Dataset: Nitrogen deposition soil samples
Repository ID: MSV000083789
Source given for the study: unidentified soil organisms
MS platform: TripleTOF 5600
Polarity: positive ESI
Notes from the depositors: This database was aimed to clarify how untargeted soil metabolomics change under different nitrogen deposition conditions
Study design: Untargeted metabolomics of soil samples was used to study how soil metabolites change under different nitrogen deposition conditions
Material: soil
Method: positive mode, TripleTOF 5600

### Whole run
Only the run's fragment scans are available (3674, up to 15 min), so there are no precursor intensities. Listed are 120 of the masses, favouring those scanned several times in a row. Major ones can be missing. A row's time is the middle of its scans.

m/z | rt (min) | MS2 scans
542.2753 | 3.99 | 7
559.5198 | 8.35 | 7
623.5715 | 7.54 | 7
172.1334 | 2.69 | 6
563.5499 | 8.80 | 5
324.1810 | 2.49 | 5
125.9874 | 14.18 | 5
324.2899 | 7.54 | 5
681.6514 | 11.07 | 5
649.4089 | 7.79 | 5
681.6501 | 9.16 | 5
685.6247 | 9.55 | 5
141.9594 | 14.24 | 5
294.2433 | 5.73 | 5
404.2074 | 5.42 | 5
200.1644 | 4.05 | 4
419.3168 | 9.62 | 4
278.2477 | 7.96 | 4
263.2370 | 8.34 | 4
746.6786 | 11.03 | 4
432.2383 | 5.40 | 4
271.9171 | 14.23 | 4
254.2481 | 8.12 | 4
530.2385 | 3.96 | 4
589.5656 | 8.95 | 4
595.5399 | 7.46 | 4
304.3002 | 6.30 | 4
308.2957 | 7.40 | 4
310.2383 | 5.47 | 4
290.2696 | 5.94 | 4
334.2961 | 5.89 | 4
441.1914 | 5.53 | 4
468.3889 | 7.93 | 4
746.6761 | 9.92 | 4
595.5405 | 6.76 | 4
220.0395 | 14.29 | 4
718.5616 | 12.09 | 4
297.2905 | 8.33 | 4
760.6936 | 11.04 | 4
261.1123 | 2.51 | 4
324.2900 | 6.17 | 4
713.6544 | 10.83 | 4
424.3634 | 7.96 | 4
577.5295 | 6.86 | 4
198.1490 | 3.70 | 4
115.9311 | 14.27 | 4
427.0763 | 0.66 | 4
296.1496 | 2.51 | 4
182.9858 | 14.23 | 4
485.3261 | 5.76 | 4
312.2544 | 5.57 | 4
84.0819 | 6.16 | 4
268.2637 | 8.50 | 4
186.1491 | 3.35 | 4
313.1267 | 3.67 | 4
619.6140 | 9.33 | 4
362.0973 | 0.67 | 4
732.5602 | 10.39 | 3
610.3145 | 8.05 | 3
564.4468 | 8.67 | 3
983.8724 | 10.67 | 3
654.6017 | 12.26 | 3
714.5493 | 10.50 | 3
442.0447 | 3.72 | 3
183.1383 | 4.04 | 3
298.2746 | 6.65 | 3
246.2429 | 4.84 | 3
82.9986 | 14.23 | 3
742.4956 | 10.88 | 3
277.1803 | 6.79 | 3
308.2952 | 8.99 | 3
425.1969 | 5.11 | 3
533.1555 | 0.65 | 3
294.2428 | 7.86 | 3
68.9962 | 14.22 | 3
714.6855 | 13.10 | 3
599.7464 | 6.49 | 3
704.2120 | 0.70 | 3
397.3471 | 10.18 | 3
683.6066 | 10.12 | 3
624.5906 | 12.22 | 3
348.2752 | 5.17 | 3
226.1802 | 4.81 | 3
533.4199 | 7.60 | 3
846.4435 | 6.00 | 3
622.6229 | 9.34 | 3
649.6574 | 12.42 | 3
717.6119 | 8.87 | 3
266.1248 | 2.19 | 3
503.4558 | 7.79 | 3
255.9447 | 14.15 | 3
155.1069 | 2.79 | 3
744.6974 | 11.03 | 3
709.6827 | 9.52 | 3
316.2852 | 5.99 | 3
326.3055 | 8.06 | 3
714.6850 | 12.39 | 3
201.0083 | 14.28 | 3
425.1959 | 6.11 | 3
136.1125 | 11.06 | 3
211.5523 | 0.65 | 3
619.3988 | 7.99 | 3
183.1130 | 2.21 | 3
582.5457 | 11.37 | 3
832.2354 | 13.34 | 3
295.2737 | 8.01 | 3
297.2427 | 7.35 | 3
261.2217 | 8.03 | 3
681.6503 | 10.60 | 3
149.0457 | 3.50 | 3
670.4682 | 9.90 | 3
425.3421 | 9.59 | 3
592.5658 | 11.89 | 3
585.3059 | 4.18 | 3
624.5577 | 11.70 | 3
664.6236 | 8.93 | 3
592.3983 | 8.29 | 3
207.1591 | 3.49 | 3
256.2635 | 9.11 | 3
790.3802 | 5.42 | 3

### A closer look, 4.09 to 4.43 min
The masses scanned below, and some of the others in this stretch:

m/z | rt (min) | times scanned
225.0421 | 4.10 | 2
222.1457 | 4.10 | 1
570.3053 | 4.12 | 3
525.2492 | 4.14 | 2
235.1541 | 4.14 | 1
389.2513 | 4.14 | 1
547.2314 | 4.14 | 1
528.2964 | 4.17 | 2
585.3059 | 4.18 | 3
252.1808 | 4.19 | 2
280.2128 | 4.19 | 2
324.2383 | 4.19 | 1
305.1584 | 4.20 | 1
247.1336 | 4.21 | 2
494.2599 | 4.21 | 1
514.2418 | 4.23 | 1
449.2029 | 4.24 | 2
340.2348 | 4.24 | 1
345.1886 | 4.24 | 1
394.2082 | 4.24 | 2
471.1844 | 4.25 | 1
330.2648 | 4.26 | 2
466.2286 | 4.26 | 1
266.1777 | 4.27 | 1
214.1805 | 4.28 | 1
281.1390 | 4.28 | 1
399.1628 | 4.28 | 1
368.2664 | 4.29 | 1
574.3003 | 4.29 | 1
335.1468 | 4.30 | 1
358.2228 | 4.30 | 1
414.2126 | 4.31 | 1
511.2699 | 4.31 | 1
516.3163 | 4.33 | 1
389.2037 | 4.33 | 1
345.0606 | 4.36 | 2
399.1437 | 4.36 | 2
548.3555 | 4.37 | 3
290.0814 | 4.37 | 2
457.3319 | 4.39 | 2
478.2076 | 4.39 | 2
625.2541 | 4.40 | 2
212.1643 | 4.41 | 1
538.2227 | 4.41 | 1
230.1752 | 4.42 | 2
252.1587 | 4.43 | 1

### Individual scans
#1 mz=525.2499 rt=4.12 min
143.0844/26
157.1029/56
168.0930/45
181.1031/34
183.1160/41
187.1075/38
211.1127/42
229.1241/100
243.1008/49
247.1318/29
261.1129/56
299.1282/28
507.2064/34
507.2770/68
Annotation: Peaks explained: 261.1129 C15H17O4+, 243.1008 C15H15O3+, 229.1241 C15H17O2+, 211.1127 C15H15O+, 183.1160 C14H15+, 157.1029 C12H13+. Best ion formula, uncertain: C30H37O8+.

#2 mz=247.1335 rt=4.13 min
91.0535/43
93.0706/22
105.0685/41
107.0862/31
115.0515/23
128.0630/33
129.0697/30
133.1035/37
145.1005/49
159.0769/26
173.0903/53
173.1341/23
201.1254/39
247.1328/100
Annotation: Assigned product ions: 145.1005 C11H13+, 91.0535 C7H7+. Composition C15H19O3+; not identified further.

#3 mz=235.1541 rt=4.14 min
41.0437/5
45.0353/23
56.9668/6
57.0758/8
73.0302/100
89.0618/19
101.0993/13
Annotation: Composition C11H23O5+; not identified further. Another ion of the same compound would help confirm this. Some main peaks are unassigned, so the spectrum may be mixed.

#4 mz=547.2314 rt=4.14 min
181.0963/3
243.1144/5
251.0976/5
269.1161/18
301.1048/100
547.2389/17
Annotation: Best ion formula, uncertain: C30H36NaO8+.

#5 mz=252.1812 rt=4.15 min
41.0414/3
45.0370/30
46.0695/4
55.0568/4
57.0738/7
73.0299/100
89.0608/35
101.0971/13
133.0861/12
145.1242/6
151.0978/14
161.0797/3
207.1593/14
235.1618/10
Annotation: Fragments: 207.1593 C10H23O4+, 89.0608 C4H9O2+, 73.0299 C3H5O2+. [M+NH4]+ of C11H22O5; a weak lead is 2-[2-(2-butoxyethoxy)ethoxy]ethyl formate, CCCCOCCOCCOCCOC=O or something close to it. Likely class: Carboxylic acids and derivatives.
Possible structures for C11H22O5 [M+NH4]+ (probability): 2-[2-(2-butoxyethoxy)ethoxy]ethyl formate, CCCCOCCOCCOCCOC=O: 42%; something else: 58%

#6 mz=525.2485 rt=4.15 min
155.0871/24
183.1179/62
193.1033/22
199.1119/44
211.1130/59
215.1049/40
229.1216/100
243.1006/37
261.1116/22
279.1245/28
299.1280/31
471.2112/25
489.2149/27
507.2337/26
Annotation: Best ion formula, uncertain: C30H37O8+.

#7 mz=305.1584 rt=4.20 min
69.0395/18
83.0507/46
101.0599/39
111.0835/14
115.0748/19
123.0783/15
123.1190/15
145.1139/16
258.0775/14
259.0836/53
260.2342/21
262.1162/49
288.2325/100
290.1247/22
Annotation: Low-mass fragments fit 83.0507 C5H7O+.

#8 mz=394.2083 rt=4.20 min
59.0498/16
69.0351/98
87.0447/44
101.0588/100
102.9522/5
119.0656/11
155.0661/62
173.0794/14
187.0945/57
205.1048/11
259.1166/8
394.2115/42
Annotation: Fragments: 101.0588 C5H9O2+, 87.0447 C4H7O2+, 69.0351 C4H5O+, 59.0498 C3H7O+. Best ion formula, uncertain: C17H32NO9+.
Possible structures for C17H28O9 [M+NH4]+ (probability): COC(=O)CC(C)OC(=O)CC(C)OC(=O)CC(C)OC(=O)CC(C)O (in silico): 13%; something else: 87%

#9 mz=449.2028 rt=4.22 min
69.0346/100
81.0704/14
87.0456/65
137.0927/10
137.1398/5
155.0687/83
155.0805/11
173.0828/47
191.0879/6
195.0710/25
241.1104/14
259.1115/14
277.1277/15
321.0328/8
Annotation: Fragment formulas: 277.1277 C12H21O7+, 191.0879 C15H11+, 173.0828 C8H13O4+, 87.0456 C4H7O2+, 81.0704 C6H9+, 69.0346 C4H5O+. [M+H]+ of C20H32O11, probably CC(O)CC(=O)OC(C)CC(=O)OC(C)CC(=O)OC(C)CC(=O)OC(C)CC(=O)O. Likely class: Carboxylic acids and derivatives.
Possible structures for C20H32O11 [M+H]+ (probability): CC(O)CC(=O)OC(C)CC(=O)OC(C)CC(=O)OC(C)CC(=O)OC(C)CC(=O)O: 73%; something else: 27%

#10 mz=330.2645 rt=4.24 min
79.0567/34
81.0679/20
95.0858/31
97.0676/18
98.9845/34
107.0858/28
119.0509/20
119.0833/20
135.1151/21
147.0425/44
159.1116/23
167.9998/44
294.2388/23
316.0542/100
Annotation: Peaks explained: 119.0509 C8H7O+, 107.0858 C8H11+, 95.0858 C7H11+. Best ion formula, uncertain: C18H36NO4+. Some main peaks are unassigned, so the spectrum may be mixed.

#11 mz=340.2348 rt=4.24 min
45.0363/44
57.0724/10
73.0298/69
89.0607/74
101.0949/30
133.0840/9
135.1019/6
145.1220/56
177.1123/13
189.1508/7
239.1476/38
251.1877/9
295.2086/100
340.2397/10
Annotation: Assigned ions: 239.1476 C10H23O6+, 145.1220 C8H17O2+, 89.0607 C4H9O2+, 73.0298 C3H5O2+. Ion C15H34NO7+, likely [M+NH4]+ of C15H30O7; structure open.
Possible structures for C15H30O7 [M+NH4]+ (probability): CCCCOCCOCCOCCOCCOCCOC=O (in silico): 23%; something else: 77%

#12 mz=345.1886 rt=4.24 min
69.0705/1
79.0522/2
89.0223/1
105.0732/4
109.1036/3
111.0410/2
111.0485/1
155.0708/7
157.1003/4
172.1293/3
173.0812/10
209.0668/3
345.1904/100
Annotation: Elutes with scan 11, and together they fit one molecule, C15H30O7, as [M+NH4]+ there and [M+Na]+ here. That would make the ion C15H30NaO7+.

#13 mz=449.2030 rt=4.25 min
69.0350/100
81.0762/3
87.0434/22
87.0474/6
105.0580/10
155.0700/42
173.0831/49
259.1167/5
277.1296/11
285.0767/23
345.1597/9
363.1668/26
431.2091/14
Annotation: Fragments: 363.1668 C16H27O9+, 155.0700 C8H11O3+, 87.0434 C4H7O2+, 69.0350 C4H5O+. [M+H]+ of C20H32O11, probably CC(O)CC(=O)OC(C)CC(=O)OC(C)CC(=O)OC(C)CC(=O)OC(C)CC(=O)O.
Possible structures for C20H32O11 [M+H]+ (probability): CC(O)CC(=O)OC(C)CC(=O)OC(C)CC(=O)OC(C)CC(=O)OC(C)CC(=O)O: 73%; something else: 27%

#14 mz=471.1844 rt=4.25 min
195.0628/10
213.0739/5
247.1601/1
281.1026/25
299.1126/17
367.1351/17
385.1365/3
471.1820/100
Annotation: Appears at about the same time as scan 9, and the two masses fit one molecule, C20H32O11, as [M+H]+ there and [M+Na]+ here. Fragments: 367.1351 C16H24NaO8+, 213.0739 C8H14NaO5+, 195.0628 C8H12NaO4+. [M+Na]+ of C20H32O11, probably CC(O)CC(=O)OC(C)CC(=O)OC(C)CC(=O)OC(C)CC(=O)OC(C)CC(=O)O. Likely class: Carboxylic acids and derivatives.
Possible structures for C20H32O11 [M+Na]+ (probability): CC(O)CC(=O)OC(C)CC(=O)OC(C)CC(=O)OC(C)CC(=O)OC(C)CC(=O)O: 77%; something else: 23%

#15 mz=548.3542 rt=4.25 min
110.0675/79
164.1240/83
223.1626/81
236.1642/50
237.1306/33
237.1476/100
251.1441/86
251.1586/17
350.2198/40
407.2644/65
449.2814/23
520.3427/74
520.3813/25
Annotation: Ion C27H46N7O5+, likely [M+H]+ of C27H45N7O5; structure open. This scan alone may not settle the call.

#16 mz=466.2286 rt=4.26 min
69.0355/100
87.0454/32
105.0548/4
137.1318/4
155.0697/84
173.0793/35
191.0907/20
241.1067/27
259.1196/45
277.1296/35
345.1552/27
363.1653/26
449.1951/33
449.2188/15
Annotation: Appears at about the same time as scan 9, and together they fit one molecule, C20H32O11, as [M+H]+ there and [M+NH4]+ here. That would make the ion C20H36NO11+.

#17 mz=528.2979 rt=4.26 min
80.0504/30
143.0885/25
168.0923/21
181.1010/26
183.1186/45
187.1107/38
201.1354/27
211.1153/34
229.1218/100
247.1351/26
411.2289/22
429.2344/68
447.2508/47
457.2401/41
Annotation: Fragment formulas: 457.2401 C30H33O4+, 447.2508 C29H35O4+, 229.1218 C15H17O2+, 183.1186 C14H15+. Best ion formula, uncertain: C30H42NO7+.

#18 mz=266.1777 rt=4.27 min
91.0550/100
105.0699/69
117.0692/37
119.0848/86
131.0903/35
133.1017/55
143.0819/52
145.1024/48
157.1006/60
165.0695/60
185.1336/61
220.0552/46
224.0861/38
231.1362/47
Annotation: Fragment formulas: 185.1336 C14H17+, 119.0848 C9H11+, 105.0699 C8H9+, 91.0550 C7H7+. Composition C15H24NO3+; not identified further. Likely class: Prenol lipids.

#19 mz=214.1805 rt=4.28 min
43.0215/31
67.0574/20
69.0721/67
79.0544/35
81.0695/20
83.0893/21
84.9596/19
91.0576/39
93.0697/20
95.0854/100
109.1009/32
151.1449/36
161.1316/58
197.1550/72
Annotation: Composition C12H24NO2+; not identified further. This scan alone may not settle the call.

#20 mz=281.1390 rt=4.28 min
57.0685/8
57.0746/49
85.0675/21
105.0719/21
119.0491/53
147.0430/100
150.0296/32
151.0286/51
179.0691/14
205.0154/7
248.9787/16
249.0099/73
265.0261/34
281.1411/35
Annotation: Fragment formulas: 179.0691 C10H11O3+, 147.0430 C9H7O2+, 119.0491 C8H7O+, 57.0685 C4H9+. Best ion formula, uncertain: C15H21O5+. Some main peaks are unassigned, so the spectrum may be mixed.

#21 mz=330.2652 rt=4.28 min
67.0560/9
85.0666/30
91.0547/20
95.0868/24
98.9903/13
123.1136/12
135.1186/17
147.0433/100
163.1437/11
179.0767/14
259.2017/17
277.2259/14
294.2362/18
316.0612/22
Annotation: Assigned ions: 135.1186 C10H15+, 95.0868 C7H11+, 91.0547 C7H7+. Best ion formula, uncertain: C18H36NO4+.

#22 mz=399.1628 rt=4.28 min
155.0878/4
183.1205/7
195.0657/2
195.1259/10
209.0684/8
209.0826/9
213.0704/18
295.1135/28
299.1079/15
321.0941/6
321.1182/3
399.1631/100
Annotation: Fragments: 295.1135 C13H20NaO6+, 213.0704 C17H9+, 209.0826 C11H13O4+, 195.0657 C10H11O4+. Ion C17H28NaO9+, likely [M+Na]+ of C17H28O9; structure open. Likely class: Carboxylic acids and derivatives.
Possible structures for C17H28O9 [M+Na]+ (probability): COC(=O)CC(C)OC(=O)CC(C)OC(=O)CC(C)OC(=O)CC(C)O (in silico): 20%; something else: 80%

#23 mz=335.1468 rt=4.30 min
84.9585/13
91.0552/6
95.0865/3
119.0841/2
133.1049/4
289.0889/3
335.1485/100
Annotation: Low-mass fragments fit 95.0865 C7H11+, 91.0552 C7H7+.

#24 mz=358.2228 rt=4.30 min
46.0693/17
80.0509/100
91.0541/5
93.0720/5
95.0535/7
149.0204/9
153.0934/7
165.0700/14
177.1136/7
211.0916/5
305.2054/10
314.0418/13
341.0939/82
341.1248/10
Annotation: Low-mass fragments fit 80.0509 C5H6N+.

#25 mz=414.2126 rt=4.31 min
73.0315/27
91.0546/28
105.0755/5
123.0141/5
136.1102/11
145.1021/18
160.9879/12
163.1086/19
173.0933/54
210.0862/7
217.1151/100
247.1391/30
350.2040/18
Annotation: Low-mass fragments fit 145.1021 C11H13+, 91.0546 C7H7+.

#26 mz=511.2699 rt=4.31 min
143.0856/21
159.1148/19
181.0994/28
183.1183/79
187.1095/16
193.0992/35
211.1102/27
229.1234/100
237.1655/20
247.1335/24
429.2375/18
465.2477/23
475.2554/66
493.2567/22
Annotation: Losses from the precursor: H2O to 493.2567.

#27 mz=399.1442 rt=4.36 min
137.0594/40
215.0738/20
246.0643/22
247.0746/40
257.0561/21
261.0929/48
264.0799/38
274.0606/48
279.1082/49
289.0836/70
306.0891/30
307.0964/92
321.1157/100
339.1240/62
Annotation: Peaks explained: 339.1240 C20H19O5+, 321.1157 C20H17O4+, 307.0964 C19H15O4+. [M+H]+ of C22H22O7; a weak lead is COc1cc(C2Oc3c(OC)cc(C=CC=O)cc3C2COC(C)=O)ccc1O or something close to it.
Possible structures for C22H22O7 [M+H]+ (probability): COc1cc(C2Oc3c(OC)cc(C=CC=O)cc3C2COC(C)=O)ccc1O: 38%; something else: 62%

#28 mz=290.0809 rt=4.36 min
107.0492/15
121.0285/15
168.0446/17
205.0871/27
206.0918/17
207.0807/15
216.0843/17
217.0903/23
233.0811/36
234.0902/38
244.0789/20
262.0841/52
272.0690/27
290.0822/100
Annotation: Composition C18H12NO3+; not identified further. This scan alone may not settle the call.

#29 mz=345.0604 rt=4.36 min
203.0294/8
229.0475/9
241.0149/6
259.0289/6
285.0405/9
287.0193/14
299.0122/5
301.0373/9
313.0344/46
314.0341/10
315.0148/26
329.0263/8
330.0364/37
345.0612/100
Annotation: Ion C17H13O8+, likely [M+H]+ of C17H12O8; structure open.
Possible structures for C17H12O8 [M+H]+ (probability): COc1cc2c(=O)oc3c(OC)c(O)cc4c(=O)oc(c1OC)c2c34: 37%; COc1c(OC)c2oc(=O)c3cc(O)c(O)c4oc(=O)c(c1C)c2c43: 13%; COc1cc2c(=O)oc3c(OC)c(OC)cc4c(=O)oc(c1O)c2c34: 10%; COc1cc2oc(=O)c3c(OC)c(O)cc4oc(=O)c(c1OC)c2c43: 3%; something else: 37%

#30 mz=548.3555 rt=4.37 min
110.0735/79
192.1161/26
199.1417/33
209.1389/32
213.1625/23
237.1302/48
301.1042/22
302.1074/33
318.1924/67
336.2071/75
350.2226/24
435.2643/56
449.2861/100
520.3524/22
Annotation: Ion C27H46N7O5+, likely [M+H]+ of C27H45N7O5; structure open. This scan alone may not settle the call.

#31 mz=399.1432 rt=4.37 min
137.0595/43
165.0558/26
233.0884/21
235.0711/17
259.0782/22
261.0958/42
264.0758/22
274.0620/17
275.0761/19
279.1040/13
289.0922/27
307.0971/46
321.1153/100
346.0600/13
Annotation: [M+H]+ of C22H22O7; a weak lead is COc1cc(C2Oc3c(OC)cc(C=CC=O)cc3C2COC(C)=O)ccc1O or something close to it. This scan alone may not settle the call.
Possible structures for C22H22O7 [M+H]+ (probability): COc1cc(C2Oc3c(OC)cc(C=CC=O)cc3C2COC(C)=O)ccc1O: 34%; something else: 66%

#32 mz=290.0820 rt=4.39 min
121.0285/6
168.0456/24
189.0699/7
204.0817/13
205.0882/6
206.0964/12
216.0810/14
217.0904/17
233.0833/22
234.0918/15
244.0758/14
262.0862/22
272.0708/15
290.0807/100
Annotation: Fragment formulas: 262.0862 C17H12NO2+, 168.0456 C11H6NO+. Ion C18H12NO3+, likely [M+H]+ of C18H11NO3; structure open.
Possible structures for C18H11NO3 [M+H]+ (probability): O=C1C(=O)c2c([nH]c3ccccc23)C1=Cc1ccc(O)cc1: 22%; 6-hydroxy-4-(1H-indol-3-yl)naphthalene-1,2-dione, O=C1C=C(c2c[nH]c3ccccc23)c2cc(O)ccc2C1=O: 3%; something else: 75%

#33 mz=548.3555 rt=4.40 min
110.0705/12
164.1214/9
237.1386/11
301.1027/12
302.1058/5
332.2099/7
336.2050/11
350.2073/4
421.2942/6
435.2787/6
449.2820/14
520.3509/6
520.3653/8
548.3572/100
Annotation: Ion C27H46N7O5+, likely [M+H]+ of C27H45N7O5; structure open. This scan alone may not settle the call.

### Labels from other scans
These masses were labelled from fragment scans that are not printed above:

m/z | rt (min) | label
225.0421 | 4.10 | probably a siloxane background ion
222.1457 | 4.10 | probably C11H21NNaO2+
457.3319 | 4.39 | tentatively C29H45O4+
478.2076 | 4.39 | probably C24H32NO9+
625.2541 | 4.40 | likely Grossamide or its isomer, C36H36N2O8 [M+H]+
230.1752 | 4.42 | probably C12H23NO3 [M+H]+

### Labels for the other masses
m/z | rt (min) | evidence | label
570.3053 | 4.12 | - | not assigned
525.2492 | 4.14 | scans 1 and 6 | tentatively C30H37O8+
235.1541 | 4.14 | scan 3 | probably C11H23O5+ (the spectrum may be mixed)
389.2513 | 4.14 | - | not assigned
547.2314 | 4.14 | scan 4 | tentatively C30H36NaO8+
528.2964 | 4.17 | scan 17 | tentatively C30H42NO7+
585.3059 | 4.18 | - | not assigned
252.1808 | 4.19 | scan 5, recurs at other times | tentatively 2-[2-(2-butoxyethoxy)ethoxy]ethyl formate or an isomer, C11H22O5 [M+NH4]+, usually a lab contaminant (perhaps background, or a peak's tail)
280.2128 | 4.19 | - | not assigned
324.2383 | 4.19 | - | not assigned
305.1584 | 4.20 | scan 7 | not assigned
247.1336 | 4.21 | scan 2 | probably C15H19O3+
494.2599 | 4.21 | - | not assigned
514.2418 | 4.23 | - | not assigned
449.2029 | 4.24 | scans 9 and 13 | likely CC(O)CC(=O)OC(C)CC(=O)OC(C)CC(=O)OC(C)CC(=O)OC(C)CC(=O)O, C20H32O11 [M+H]+
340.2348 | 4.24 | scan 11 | probably C15H30O7 [M+NH4]+
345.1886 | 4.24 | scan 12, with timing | probably [M+Na]+ of the molecule that gives 340.2348 (C15H30O7)
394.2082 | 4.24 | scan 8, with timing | probably [M+NH4]+ of the molecule that gives 399.1628 (C17H28O9)
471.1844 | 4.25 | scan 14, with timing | probably [M+Na]+ of the molecule that gives 449.2029 (C20H32O11)
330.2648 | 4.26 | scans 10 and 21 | tentatively C18H36NO4+ (the spectrum may be mixed)
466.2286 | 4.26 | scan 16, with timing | probably [M+NH4]+ of the molecule that gives 449.2029 (C20H32O11)
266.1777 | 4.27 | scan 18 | C15H24NO3+
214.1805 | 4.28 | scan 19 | probably C12H24NO2+
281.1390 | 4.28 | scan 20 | tentatively C15H21O5+ (the spectrum may be mixed)
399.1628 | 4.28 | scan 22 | probably C17H28O9 [M+Na]+
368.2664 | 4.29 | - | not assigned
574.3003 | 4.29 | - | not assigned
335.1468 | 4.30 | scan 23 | not assigned
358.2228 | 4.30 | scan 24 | not assigned
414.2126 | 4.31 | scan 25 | not assigned
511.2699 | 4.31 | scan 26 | not assigned
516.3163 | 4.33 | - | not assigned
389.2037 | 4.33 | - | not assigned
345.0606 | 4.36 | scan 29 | probably C17H12O8 [M+H]+
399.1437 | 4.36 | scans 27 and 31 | tentatively COc1cc(C2Oc3c(OC)cc(C=CC=O)cc3C2COC(C)=O)ccc1O or an isomer, C22H22O7 [M+H]+
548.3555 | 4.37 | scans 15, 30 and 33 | probably C27H45N7O5 [M+H]+
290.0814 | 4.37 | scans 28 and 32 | probably C18H11NO3 [M+H]+
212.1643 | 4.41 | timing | probably [M+H-H2O]+ of the molecule that gives 230.1752 (C12H23NO3)
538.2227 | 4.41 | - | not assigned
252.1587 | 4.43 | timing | probably [M+Na]+ of the molecule that gives 230.1752 (C12H23NO3)

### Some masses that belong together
- At 4.24 min, 3 masses probably come from one molecule, likely CC(O)CC(=O)OC(C)CC(=O)OC(C)CC(=O)OC(C)CC(=O)OC(C)CC(=O)O (C20H32O11): 449.2029 [M+H]+, 471.1844 [M+Na]+ and 466.2286 [M+NH4]+.
- At 4.24 min, 2 masses probably come from one molecule, C15H30O7: 340.2348 [M+NH4]+ and 345.1886 [M+Na]+.
- At 4.28 min, 2 masses probably come from one molecule, C17H28O9: 399.1628 [M+Na]+ and 394.2082 [M+NH4]+.
- At 4.42 min, 3 masses probably come from one molecule, C12H23NO3: 230.1752 [M+H]+, 252.1587 [M+Na]+ and 212.1643 [M+H-H2O]+.